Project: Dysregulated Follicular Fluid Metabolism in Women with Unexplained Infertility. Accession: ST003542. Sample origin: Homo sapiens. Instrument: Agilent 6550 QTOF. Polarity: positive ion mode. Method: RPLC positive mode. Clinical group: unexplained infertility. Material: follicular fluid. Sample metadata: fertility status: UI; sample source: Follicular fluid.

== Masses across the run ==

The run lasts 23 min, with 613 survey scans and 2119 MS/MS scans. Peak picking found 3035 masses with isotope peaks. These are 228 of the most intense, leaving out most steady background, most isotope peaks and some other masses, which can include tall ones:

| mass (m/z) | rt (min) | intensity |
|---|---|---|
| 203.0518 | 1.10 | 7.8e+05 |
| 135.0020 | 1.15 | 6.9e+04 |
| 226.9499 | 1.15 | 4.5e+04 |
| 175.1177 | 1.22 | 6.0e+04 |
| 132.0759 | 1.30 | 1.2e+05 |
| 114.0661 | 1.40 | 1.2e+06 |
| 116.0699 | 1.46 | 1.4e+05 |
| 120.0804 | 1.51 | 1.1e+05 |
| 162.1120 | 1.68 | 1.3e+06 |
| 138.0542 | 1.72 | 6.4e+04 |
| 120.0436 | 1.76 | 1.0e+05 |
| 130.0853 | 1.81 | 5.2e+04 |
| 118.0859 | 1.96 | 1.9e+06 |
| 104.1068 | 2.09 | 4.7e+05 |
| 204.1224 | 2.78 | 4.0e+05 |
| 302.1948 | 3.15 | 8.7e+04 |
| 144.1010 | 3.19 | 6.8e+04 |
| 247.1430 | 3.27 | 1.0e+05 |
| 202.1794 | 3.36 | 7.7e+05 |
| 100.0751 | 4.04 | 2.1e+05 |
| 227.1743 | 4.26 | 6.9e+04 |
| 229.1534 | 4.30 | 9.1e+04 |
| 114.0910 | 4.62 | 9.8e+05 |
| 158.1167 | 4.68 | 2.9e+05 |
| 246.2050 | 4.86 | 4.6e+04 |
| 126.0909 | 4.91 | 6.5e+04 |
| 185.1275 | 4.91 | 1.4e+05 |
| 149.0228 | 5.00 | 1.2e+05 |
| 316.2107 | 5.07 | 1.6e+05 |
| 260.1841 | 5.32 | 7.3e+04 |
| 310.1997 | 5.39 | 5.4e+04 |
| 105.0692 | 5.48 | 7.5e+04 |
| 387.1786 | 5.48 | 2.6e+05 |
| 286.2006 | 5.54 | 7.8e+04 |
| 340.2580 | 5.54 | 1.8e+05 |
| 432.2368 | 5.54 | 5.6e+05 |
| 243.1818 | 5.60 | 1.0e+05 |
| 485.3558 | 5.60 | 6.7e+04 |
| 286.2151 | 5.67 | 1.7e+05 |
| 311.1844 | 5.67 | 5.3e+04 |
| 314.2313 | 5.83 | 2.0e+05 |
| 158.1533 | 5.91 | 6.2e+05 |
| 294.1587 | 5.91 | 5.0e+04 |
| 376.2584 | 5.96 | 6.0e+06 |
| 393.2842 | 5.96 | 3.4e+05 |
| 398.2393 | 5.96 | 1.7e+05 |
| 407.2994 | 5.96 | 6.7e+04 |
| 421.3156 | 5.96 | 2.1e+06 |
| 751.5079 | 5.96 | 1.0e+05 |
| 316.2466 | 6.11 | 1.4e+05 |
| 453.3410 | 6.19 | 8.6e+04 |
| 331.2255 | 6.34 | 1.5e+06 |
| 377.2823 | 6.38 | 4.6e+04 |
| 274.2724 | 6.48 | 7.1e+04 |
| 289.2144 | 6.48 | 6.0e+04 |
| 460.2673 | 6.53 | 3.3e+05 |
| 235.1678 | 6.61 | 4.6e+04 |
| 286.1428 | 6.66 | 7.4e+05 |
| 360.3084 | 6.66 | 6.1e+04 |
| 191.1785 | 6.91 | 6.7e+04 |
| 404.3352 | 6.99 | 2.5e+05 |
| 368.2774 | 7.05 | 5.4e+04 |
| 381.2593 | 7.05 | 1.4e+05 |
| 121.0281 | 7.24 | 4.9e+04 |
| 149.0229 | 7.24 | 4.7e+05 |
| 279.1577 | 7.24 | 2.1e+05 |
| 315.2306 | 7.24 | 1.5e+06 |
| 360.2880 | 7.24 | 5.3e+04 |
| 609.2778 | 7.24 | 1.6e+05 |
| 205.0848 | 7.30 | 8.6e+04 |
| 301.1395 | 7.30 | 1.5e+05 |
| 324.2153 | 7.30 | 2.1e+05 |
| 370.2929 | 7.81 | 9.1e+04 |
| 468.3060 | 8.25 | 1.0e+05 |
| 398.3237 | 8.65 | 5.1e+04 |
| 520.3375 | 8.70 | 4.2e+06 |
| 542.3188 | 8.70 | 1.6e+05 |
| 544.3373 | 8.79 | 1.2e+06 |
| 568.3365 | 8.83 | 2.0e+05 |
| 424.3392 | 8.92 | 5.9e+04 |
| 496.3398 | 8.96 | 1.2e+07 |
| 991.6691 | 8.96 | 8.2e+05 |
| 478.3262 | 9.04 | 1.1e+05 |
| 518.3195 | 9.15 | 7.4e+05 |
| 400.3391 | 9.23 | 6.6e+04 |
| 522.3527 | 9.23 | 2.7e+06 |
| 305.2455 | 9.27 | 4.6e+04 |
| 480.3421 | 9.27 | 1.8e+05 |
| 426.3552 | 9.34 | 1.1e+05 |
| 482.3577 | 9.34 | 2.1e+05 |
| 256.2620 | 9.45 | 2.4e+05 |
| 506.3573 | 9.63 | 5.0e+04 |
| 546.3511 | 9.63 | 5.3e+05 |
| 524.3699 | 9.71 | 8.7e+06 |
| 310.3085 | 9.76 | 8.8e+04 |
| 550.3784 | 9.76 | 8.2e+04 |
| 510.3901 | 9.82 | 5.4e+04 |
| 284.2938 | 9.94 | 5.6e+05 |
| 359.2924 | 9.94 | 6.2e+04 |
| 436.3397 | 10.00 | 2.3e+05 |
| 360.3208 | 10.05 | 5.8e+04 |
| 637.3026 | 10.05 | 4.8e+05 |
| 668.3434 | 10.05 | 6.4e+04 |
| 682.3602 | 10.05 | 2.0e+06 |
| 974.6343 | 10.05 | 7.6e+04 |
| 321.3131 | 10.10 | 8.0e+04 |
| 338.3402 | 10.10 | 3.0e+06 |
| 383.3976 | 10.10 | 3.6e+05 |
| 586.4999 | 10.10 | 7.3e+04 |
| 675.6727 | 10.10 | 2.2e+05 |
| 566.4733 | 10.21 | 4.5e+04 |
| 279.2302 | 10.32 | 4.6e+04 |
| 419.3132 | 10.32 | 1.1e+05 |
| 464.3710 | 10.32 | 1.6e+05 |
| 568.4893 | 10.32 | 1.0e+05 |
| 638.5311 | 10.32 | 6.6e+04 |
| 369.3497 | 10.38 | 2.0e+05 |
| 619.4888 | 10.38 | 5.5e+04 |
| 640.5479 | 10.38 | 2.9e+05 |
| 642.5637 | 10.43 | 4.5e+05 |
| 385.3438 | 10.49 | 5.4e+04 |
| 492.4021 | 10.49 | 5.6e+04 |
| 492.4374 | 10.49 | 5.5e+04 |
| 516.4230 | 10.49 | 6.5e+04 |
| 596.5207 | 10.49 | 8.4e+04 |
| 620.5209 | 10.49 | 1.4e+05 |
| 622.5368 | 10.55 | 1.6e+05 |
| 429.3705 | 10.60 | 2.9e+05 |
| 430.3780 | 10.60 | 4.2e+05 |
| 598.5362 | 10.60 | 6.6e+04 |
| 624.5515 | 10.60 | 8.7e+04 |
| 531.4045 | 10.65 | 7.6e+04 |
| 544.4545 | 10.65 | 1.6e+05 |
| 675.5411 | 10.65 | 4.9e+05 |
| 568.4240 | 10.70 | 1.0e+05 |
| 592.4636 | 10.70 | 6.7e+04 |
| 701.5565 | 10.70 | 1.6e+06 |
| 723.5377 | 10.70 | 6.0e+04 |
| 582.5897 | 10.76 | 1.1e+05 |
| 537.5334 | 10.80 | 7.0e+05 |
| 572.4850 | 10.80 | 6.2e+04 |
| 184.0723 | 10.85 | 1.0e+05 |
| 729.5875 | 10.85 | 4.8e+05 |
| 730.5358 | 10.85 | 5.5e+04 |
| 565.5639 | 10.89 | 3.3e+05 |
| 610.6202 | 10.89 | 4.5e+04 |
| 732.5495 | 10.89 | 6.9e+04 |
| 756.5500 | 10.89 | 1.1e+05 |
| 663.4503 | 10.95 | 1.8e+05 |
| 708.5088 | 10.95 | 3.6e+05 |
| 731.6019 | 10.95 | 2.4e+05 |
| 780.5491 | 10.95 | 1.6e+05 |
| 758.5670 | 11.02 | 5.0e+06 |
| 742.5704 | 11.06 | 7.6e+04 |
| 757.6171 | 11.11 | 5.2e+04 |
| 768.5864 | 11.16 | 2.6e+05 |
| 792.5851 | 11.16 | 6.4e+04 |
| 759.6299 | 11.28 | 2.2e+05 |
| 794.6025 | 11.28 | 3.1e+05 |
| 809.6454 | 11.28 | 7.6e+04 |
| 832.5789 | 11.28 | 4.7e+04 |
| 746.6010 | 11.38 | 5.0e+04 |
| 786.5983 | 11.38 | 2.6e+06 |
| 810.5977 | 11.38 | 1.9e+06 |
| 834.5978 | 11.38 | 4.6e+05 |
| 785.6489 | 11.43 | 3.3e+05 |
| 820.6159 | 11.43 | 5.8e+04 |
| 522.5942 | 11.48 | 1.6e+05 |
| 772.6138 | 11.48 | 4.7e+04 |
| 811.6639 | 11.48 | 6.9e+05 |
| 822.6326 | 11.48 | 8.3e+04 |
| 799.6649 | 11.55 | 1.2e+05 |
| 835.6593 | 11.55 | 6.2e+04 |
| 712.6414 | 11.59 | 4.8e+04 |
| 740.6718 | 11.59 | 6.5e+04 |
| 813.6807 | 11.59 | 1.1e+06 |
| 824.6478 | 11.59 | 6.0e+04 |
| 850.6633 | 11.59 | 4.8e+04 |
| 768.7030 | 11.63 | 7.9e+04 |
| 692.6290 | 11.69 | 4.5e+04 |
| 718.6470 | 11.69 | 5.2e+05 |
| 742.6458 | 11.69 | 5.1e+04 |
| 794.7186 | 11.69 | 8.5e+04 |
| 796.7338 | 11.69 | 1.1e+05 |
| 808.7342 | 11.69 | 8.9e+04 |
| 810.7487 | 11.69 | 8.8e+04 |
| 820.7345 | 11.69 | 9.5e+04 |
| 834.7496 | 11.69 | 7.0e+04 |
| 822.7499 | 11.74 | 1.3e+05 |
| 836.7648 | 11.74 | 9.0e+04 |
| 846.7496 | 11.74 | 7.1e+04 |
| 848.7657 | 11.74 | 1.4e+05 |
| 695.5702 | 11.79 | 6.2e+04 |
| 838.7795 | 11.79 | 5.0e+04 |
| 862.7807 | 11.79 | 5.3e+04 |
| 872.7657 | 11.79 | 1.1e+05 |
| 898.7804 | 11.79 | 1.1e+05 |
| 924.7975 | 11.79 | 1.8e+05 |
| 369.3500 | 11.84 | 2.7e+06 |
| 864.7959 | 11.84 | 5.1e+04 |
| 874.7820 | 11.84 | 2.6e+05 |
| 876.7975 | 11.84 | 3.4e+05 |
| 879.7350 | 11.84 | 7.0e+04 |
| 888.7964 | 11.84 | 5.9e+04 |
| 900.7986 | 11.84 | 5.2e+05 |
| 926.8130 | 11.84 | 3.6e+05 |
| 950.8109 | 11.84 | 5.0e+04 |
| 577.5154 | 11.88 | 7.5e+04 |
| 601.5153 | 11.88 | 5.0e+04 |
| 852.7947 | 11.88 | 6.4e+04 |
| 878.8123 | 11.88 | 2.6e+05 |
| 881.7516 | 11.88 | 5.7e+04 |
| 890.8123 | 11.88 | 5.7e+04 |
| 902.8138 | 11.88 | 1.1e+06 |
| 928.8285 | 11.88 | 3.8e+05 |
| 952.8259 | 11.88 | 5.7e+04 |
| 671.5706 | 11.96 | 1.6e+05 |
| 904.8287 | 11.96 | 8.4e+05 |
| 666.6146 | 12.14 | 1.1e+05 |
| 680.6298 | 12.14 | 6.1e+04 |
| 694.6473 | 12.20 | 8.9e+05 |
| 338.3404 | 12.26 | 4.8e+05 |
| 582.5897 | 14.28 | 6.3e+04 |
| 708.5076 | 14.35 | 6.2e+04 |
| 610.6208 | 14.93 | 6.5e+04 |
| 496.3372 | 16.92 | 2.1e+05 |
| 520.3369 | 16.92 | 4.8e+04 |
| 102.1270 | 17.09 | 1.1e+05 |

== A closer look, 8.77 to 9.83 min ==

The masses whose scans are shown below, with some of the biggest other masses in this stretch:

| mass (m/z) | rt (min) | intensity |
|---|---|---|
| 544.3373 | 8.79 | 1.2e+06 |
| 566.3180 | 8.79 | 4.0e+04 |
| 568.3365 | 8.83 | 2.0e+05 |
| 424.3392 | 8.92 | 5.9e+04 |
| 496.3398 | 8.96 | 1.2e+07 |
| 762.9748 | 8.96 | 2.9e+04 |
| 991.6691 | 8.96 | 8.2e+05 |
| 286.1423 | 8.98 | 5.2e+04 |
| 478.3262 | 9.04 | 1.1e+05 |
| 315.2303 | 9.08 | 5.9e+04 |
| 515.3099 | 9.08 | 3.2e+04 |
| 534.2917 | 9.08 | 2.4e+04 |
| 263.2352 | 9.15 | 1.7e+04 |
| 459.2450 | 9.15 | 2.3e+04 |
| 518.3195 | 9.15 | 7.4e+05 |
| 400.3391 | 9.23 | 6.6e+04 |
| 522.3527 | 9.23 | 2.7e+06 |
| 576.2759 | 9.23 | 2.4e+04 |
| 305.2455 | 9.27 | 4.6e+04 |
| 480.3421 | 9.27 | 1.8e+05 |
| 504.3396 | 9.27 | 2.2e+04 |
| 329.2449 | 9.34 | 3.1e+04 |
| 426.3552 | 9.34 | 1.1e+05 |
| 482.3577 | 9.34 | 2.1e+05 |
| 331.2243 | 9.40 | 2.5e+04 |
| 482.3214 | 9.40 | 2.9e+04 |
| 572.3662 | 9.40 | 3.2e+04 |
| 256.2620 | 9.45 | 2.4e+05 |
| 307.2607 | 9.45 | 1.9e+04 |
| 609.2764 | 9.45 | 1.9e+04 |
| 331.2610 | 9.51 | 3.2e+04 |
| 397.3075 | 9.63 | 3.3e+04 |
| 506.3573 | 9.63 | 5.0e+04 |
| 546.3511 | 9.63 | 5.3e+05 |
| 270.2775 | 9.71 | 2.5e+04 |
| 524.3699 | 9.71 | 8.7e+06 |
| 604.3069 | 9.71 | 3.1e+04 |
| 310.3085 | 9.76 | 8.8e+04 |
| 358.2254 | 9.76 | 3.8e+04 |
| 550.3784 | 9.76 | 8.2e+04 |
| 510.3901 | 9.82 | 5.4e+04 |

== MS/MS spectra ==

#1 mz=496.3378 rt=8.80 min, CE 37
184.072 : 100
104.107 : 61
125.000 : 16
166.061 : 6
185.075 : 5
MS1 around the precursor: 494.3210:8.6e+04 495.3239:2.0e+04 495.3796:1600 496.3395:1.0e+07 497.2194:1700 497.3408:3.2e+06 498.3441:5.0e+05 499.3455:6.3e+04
Level 3: LPC 16:0 | C24H50NO7P | [M+H]+.
Fragment ions: 104.107 C5H14NO+ | 125.000 C2H6O4P+ | 166.061 C5H13NO3P+ | 184.072 C5H15NO4P+

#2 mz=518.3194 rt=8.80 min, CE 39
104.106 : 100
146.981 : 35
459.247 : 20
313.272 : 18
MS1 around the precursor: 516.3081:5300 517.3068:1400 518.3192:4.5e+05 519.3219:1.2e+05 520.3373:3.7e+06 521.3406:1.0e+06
C24H50NO7P, seen as [M+Na]+: LPC 16:0. (lysophosphatidylcholine).
Fragment ions: 104.106 C5H14NO+ | 146.981 C2H5NaO4P+ | 313.272 C19H37O3+

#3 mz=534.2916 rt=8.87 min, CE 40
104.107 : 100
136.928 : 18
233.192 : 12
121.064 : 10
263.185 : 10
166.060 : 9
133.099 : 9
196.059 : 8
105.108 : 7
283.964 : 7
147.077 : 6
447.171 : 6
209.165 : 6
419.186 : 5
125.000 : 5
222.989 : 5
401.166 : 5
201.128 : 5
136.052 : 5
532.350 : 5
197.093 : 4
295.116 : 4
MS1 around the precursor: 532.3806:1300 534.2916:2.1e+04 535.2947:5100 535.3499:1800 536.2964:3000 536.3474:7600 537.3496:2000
Comes out with scan 2, and together they fit one molecule, C24H50NO7P, as [M+Na]+ there and [M+K]+ here. A weak lead: LPC 16:0, C24H50NO7P, [M+K]+. This ion alone may not settle the call. (p = 0.54).
Fragment ions: 104.107 C5H14NO+ | 121.064 C8H9O+ | 133.099 C10H13+ | 196.059 C9H10NO4+

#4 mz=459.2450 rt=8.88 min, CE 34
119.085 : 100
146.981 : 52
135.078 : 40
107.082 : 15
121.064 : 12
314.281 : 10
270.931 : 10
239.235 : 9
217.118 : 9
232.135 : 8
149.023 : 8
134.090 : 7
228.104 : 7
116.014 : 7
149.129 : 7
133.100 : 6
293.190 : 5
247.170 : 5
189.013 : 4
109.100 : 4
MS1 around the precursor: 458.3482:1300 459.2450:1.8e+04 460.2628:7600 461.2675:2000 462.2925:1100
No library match. Formula: undetermined. By mass alone: 133.100 C10H13+, 121.064 C8H9O+, 119.085 C9H11+.

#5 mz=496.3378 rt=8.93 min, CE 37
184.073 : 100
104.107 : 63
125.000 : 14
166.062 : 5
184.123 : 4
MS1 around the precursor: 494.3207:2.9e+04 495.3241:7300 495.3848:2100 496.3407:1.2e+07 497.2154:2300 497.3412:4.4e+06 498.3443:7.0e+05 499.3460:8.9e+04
[M+H]+ of LPC 16:0, C24H50NO7P (rule-based lipid annotation). The spectrum gives chain length, not branching or attachment site.
Fragment ions: 104.107 C5H14NO+ | 125.000 C2H6O4P+ | 166.062 C5H13NO3P+ | 184.073 C5H15NO4P+

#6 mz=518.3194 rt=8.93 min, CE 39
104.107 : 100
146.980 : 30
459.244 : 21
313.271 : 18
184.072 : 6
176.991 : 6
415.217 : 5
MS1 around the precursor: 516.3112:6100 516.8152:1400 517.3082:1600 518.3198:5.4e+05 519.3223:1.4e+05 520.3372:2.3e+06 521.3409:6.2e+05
Probably LPC 16:0, C24H50NO7P, as [M+Na]+. (p = 0.81).
Fragment ions: 104.107 C5H14NO+ | 146.980 C2H5NaO4P+ | 176.991 C3H7NaO5P+ | 313.271 C19H37O3+ | 459.244 C21H41NaO7P+

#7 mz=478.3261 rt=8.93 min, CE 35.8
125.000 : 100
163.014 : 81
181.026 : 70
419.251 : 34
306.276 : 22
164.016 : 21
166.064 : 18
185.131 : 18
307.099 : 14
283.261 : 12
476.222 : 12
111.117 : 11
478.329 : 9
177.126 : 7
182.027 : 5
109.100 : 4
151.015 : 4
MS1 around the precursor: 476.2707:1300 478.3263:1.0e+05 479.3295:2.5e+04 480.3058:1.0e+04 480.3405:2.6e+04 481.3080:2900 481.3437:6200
A weak lead: LPC 16:0, C24H50NO7P, [M+H-H2O]+. This ion alone may not settle the call. (p = 0.57).
Fragment ions: 109.100 C8H13+ | 125.000 C2H6O4P+ | 151.015 C4H8O4P+ | 163.014 C5H8O4P+ | 166.064 C12H8N+ | 177.126 C12H17O+ | 185.131 C14H17+ | 283.261 C18H35O2+ | 478.329 C24H49NO6P+ (precursor)

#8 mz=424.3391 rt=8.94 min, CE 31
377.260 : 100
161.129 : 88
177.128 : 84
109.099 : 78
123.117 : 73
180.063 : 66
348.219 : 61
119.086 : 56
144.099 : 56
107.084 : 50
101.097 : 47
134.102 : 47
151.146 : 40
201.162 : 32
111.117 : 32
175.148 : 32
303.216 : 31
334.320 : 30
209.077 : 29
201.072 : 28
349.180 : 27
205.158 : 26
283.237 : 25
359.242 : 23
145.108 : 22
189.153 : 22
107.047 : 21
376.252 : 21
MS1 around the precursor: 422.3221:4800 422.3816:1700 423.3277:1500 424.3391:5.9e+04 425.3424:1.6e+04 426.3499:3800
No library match. Formula: undetermined. By mass alone: 145.108 C5H13N4O+.

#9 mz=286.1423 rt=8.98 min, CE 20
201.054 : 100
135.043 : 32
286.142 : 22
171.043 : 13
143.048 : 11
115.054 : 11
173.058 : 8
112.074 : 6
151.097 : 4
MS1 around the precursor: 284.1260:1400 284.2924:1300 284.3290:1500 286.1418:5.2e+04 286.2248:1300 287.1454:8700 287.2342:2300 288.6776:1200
[M+H]+, C17H19NO3, O=C(C=CC=Cc1ccc2c(c1)OCO2)N1CCCCC1, Piperine [level 2]. Compound class: Alkaloids and derivatives.
Fragment ions: 115.054 C9H7+ | 135.043 C8H7O2+ | 143.048 C10H7O+ | 171.043 C11H7O2+ | 173.058 C11H9O2+ (*C=CC=Cc1ccc2c(c1)OCO2) | 201.054 C12H9O3+ (*C(=O)C=CC=Cc1ccc2c(c1)OCO2) | 286.142 C17H20NO3+ (precursor)

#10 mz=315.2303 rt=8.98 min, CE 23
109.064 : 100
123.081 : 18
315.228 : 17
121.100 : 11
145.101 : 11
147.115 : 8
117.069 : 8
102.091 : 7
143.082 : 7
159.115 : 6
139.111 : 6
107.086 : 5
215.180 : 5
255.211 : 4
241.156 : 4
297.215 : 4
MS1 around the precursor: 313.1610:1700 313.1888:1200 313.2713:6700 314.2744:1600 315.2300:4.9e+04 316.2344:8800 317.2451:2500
[M+H]+ of C21H30O2; a weak lead is progesterone, CC(=O)C1CCC2C3CCC4=CC(=O)CCC4(C)C3CCC12C or something close to it. The call may need more than this one scan. (p = 0.59).
Fragment ions: 109.064 C7H9O+ | 117.069 C9H9+ | 121.100 C9H13+ | 139.111 C9H15O+ | 147.115 C11H15+ | 159.115 C12H15+ | 315.228 C21H31O2+ (precursor)
Chance of each structure for C21H30O2 [M+H]+: progesterone, CC(=O)C1CCC2C3CCC4=CC(=O)CCC4(C)C3CCC12C, p=0.43 | C=C1CCC(O)CC1=CC=C1CCCC2(C)C(C(C)=O)CCC12, p=0.06 | CC(=O)C1CCC2C1CCC1(C)C2CCC2=CC(=O)CCC21C, p=0.05 | CC(C)C12CCC3C(CCC4=CC(=O)CCC43C)C1CCC2=O, p=0.03 | something else, p=0.43

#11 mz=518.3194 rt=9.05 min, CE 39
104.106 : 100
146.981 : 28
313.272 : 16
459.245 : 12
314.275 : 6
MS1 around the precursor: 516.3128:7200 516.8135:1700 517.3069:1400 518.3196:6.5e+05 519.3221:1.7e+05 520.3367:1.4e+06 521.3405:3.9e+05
C24H50NO7P, [M+Na]+: LPC 16:0 or an isomer (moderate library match). (lysophosphatidylcholine).
Fragment ions: 104.106 C5H14NO+ | 146.981 C2H5NaO4P+ | 313.272 C19H37O3+ | 459.245 C21H41NaO7P+

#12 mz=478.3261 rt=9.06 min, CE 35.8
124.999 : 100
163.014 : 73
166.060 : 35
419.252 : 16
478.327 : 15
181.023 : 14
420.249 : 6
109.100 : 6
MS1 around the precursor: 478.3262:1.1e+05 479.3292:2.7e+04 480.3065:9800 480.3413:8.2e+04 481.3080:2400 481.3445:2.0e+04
Ion formula C24H49NO6P+; adduct and structure open. (p = 0.97). Likely class: Glycerophospholipids.
Fragment ions: 109.100 C8H13+ | 124.999 C2H6O4P+ | 163.014 C5H8O4P+ | 419.252 C21H40O6P+ | 420.249 C20H39NO6P+ | 478.327 C24H49NO6P+ (precursor)

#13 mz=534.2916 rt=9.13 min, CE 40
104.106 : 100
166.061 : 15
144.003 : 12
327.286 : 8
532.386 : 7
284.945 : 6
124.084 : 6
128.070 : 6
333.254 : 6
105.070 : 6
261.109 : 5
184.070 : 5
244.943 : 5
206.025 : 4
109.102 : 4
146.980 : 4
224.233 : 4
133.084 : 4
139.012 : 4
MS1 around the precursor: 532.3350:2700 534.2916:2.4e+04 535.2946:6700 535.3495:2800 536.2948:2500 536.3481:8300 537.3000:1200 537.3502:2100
This mass peaks at the same time as that of scan 2, and the two masses fit one molecule, C24H50NO7P, as [M+Na]+ there and [M+K]+ here. A weak lead: LPC 16:0, C24H50NO7P, [M+K]+. This ion alone may not settle the call. (p = 0.70).
Fragment ions: 104.106 C5H14NO+ | 105.070 C8H9+ | 128.070 C6H10NO2+

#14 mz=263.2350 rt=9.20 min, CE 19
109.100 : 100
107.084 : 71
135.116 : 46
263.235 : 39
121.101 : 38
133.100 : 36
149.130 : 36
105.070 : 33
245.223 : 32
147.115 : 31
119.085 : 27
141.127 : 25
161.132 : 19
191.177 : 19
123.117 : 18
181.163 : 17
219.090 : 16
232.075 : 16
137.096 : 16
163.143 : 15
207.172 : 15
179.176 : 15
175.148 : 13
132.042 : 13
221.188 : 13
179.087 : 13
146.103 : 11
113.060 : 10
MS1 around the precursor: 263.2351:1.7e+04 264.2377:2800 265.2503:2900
Ion formula C18H31O+; adduct and structure open. (p = 1.00).
Fragment ions: 105.070 C8H9+ | 109.100 C8H13+ | 119.085 C9H11+ | 121.101 C9H13+ | 133.100 C10H13+ | 135.116 C10H15+ | 137.096 C9H13O+ | 141.127 C9H17O+ | 147.115 C11H15+ | 161.132 C12H17+ | 175.148 C13H19+ | 221.188 C15H25O+ | 263.235 C18H31O+ (precursor)

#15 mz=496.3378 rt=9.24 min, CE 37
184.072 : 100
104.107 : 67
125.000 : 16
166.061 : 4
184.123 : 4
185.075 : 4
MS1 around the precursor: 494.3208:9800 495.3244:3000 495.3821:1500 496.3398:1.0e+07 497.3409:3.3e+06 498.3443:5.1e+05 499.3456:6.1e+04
Level 3: LPC 16:0 | C24H50NO7P | [M+H]+. The spectrum gives chain length, not branching or attachment site.
Fragment ions: 104.107 C5H14NO+ | 125.000 C2H6O4P+ | 166.061 C5H13NO3P+ | 184.072 C5H15NO4P+

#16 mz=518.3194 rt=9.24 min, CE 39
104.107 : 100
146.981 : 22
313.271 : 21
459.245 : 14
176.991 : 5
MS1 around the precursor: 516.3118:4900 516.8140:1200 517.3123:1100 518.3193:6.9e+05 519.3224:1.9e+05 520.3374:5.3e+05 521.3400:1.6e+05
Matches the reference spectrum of LPC 16:0: C24H50NO7P, ion [M+Na]+. (lysophosphatidylcholine).
Fragment ions: 104.107 C5H14NO+ | 146.981 C2H5NaO4P+ | 313.271 C19H37O3+ | 459.245 C21H41NaO7P+

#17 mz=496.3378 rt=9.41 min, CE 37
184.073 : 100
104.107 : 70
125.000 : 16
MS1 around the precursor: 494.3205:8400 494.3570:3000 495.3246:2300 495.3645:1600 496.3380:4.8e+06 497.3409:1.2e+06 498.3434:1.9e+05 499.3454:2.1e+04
lysophosphatidylcholine; LPC 16:0; C24H50NO7P; [M+H]+.
Fragment ions: 104.107 C5H14NO+ | 125.000 C2H6O4P+ | 184.073 C5H15NO4P+

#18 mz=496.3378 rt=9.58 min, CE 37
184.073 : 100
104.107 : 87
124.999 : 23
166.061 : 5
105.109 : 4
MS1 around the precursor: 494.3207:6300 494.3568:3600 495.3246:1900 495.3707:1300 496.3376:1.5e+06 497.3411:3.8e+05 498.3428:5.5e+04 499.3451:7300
lysophosphatidylcholine; LPC 16:0; C24H50NO7P; [M+H]+.
Fragment ions: 104.107 C5H14NO+ | 124.999 C2H6O4P+ | 166.061 C5H13NO3P+

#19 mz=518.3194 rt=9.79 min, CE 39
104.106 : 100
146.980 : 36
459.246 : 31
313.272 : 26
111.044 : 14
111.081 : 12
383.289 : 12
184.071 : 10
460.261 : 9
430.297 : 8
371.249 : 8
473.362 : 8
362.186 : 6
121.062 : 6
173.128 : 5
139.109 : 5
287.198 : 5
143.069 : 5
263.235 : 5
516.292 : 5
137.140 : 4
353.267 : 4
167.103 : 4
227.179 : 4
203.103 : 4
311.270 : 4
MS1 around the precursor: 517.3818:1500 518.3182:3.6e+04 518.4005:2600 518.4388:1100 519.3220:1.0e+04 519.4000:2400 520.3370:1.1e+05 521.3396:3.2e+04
[M+Na]+ of LPC 16:0, C24H50NO7P. (p = 0.93).
Fragment ions: 104.106 C5H14NO+ | 111.044 C6H7O2+ | 121.062 C6H10NaO+ | 139.109 C7H16NaO+ | 143.069 C7H11O3+ | 146.980 C2H5NaO4P+ | 167.103 C8H16NaO2+ | 263.235 C18H31O+ | 313.272 C19H37O3+ | 353.267 C21H37O4+ | 383.289 C19H44O5P+ | 459.246 C21H41NaO7P+

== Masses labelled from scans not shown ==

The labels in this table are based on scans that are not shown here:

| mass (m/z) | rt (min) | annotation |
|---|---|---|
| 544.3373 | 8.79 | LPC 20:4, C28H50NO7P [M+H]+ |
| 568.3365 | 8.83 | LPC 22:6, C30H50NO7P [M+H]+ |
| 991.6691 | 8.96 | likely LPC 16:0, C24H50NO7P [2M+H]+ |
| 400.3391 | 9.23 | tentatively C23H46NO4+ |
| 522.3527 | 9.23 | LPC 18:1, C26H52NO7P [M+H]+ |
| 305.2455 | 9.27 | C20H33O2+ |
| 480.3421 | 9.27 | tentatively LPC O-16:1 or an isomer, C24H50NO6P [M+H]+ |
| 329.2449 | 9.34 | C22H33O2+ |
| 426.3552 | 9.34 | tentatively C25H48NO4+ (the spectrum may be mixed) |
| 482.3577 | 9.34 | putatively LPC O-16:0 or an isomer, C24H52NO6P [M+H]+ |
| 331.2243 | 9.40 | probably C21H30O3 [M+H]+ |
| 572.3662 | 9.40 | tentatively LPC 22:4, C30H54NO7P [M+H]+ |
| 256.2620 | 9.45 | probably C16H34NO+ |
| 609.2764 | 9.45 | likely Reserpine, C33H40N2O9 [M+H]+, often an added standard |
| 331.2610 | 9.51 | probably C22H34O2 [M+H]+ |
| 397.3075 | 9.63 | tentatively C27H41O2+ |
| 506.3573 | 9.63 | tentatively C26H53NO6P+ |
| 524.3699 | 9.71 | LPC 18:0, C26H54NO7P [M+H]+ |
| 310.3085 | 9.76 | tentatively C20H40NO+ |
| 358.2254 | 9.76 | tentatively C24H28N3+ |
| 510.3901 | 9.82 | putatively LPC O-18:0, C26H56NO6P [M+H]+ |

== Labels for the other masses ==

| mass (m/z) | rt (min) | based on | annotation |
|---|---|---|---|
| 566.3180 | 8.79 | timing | probably [M+Na]+ of the molecule that gives 544.3373 (LPC 20:4) |
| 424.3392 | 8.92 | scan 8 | unlabelled |
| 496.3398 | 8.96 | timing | probably [M+H]+ of the molecule that gives 991.6691 (likely LPC 16:0) |
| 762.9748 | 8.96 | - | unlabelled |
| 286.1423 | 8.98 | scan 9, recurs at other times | putatively Piperine, C17H19NO3 [M+H]+ (perhaps background, or a peak's tail) |
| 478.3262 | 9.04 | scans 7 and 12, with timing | probably [M+H-H2O]+ of the molecule that gives 991.6691 (likely LPC 16:0) |
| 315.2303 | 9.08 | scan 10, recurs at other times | tentatively progesterone or an isomer, C21H30O2 [M+H]+ (perhaps background, or a peak's tail) |
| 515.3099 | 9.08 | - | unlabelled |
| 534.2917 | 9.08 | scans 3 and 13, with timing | probably [M+K]+ of the molecule that gives 518.3195 (putatively LPC 16:0) |
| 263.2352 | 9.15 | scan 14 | C18H31O+ |
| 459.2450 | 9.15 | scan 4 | unlabelled |
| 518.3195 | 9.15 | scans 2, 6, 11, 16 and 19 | putatively LPC 16:0, C24H50NO7P [M+Na]+ |
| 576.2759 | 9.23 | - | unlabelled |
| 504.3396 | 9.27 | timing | probably [M+Na]+ of the molecule that gives 482.3577 (putatively LPC O-16:0 or an isomer) |
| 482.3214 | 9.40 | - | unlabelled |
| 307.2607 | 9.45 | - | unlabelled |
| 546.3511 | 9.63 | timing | probably [M+Na]+ of the molecule that gives 524.3699 (LPC 18:0) |
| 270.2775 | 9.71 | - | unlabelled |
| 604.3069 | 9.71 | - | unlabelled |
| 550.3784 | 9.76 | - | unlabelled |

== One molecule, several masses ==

- At 8.79 min, 2 masses probably come from one molecule, LPC 20:4 (C28H50NO7P): 544.3373 [M+H]+ and 566.3180 [M+Na]+.
- At 8.96 min, 3 masses probably come from one molecule, likely LPC 16:0 (C24H50NO7P): 991.6691 [2M+H]+, 496.3398 [M+H]+ and 478.3262 [M+H-H2O]+.
- At 9.15 min, 2 masses probably come from one molecule, putatively LPC 16:0 (C24H50NO7P): 518.3195 [M+Na]+ and 534.2917 [M+K]+.
- At 9.34 min, 2 masses probably come from one molecule, putatively LPC O-16:0 or an isomer (C24H52NO6P): 482.3577 [M+H]+ and 504.3396 [M+Na]+.
- At 9.71 min, 2 masses probably come from one molecule, LPC 18:0 (C26H54NO7P): 524.3699 [M+H]+ and 546.3511 [M+Na]+.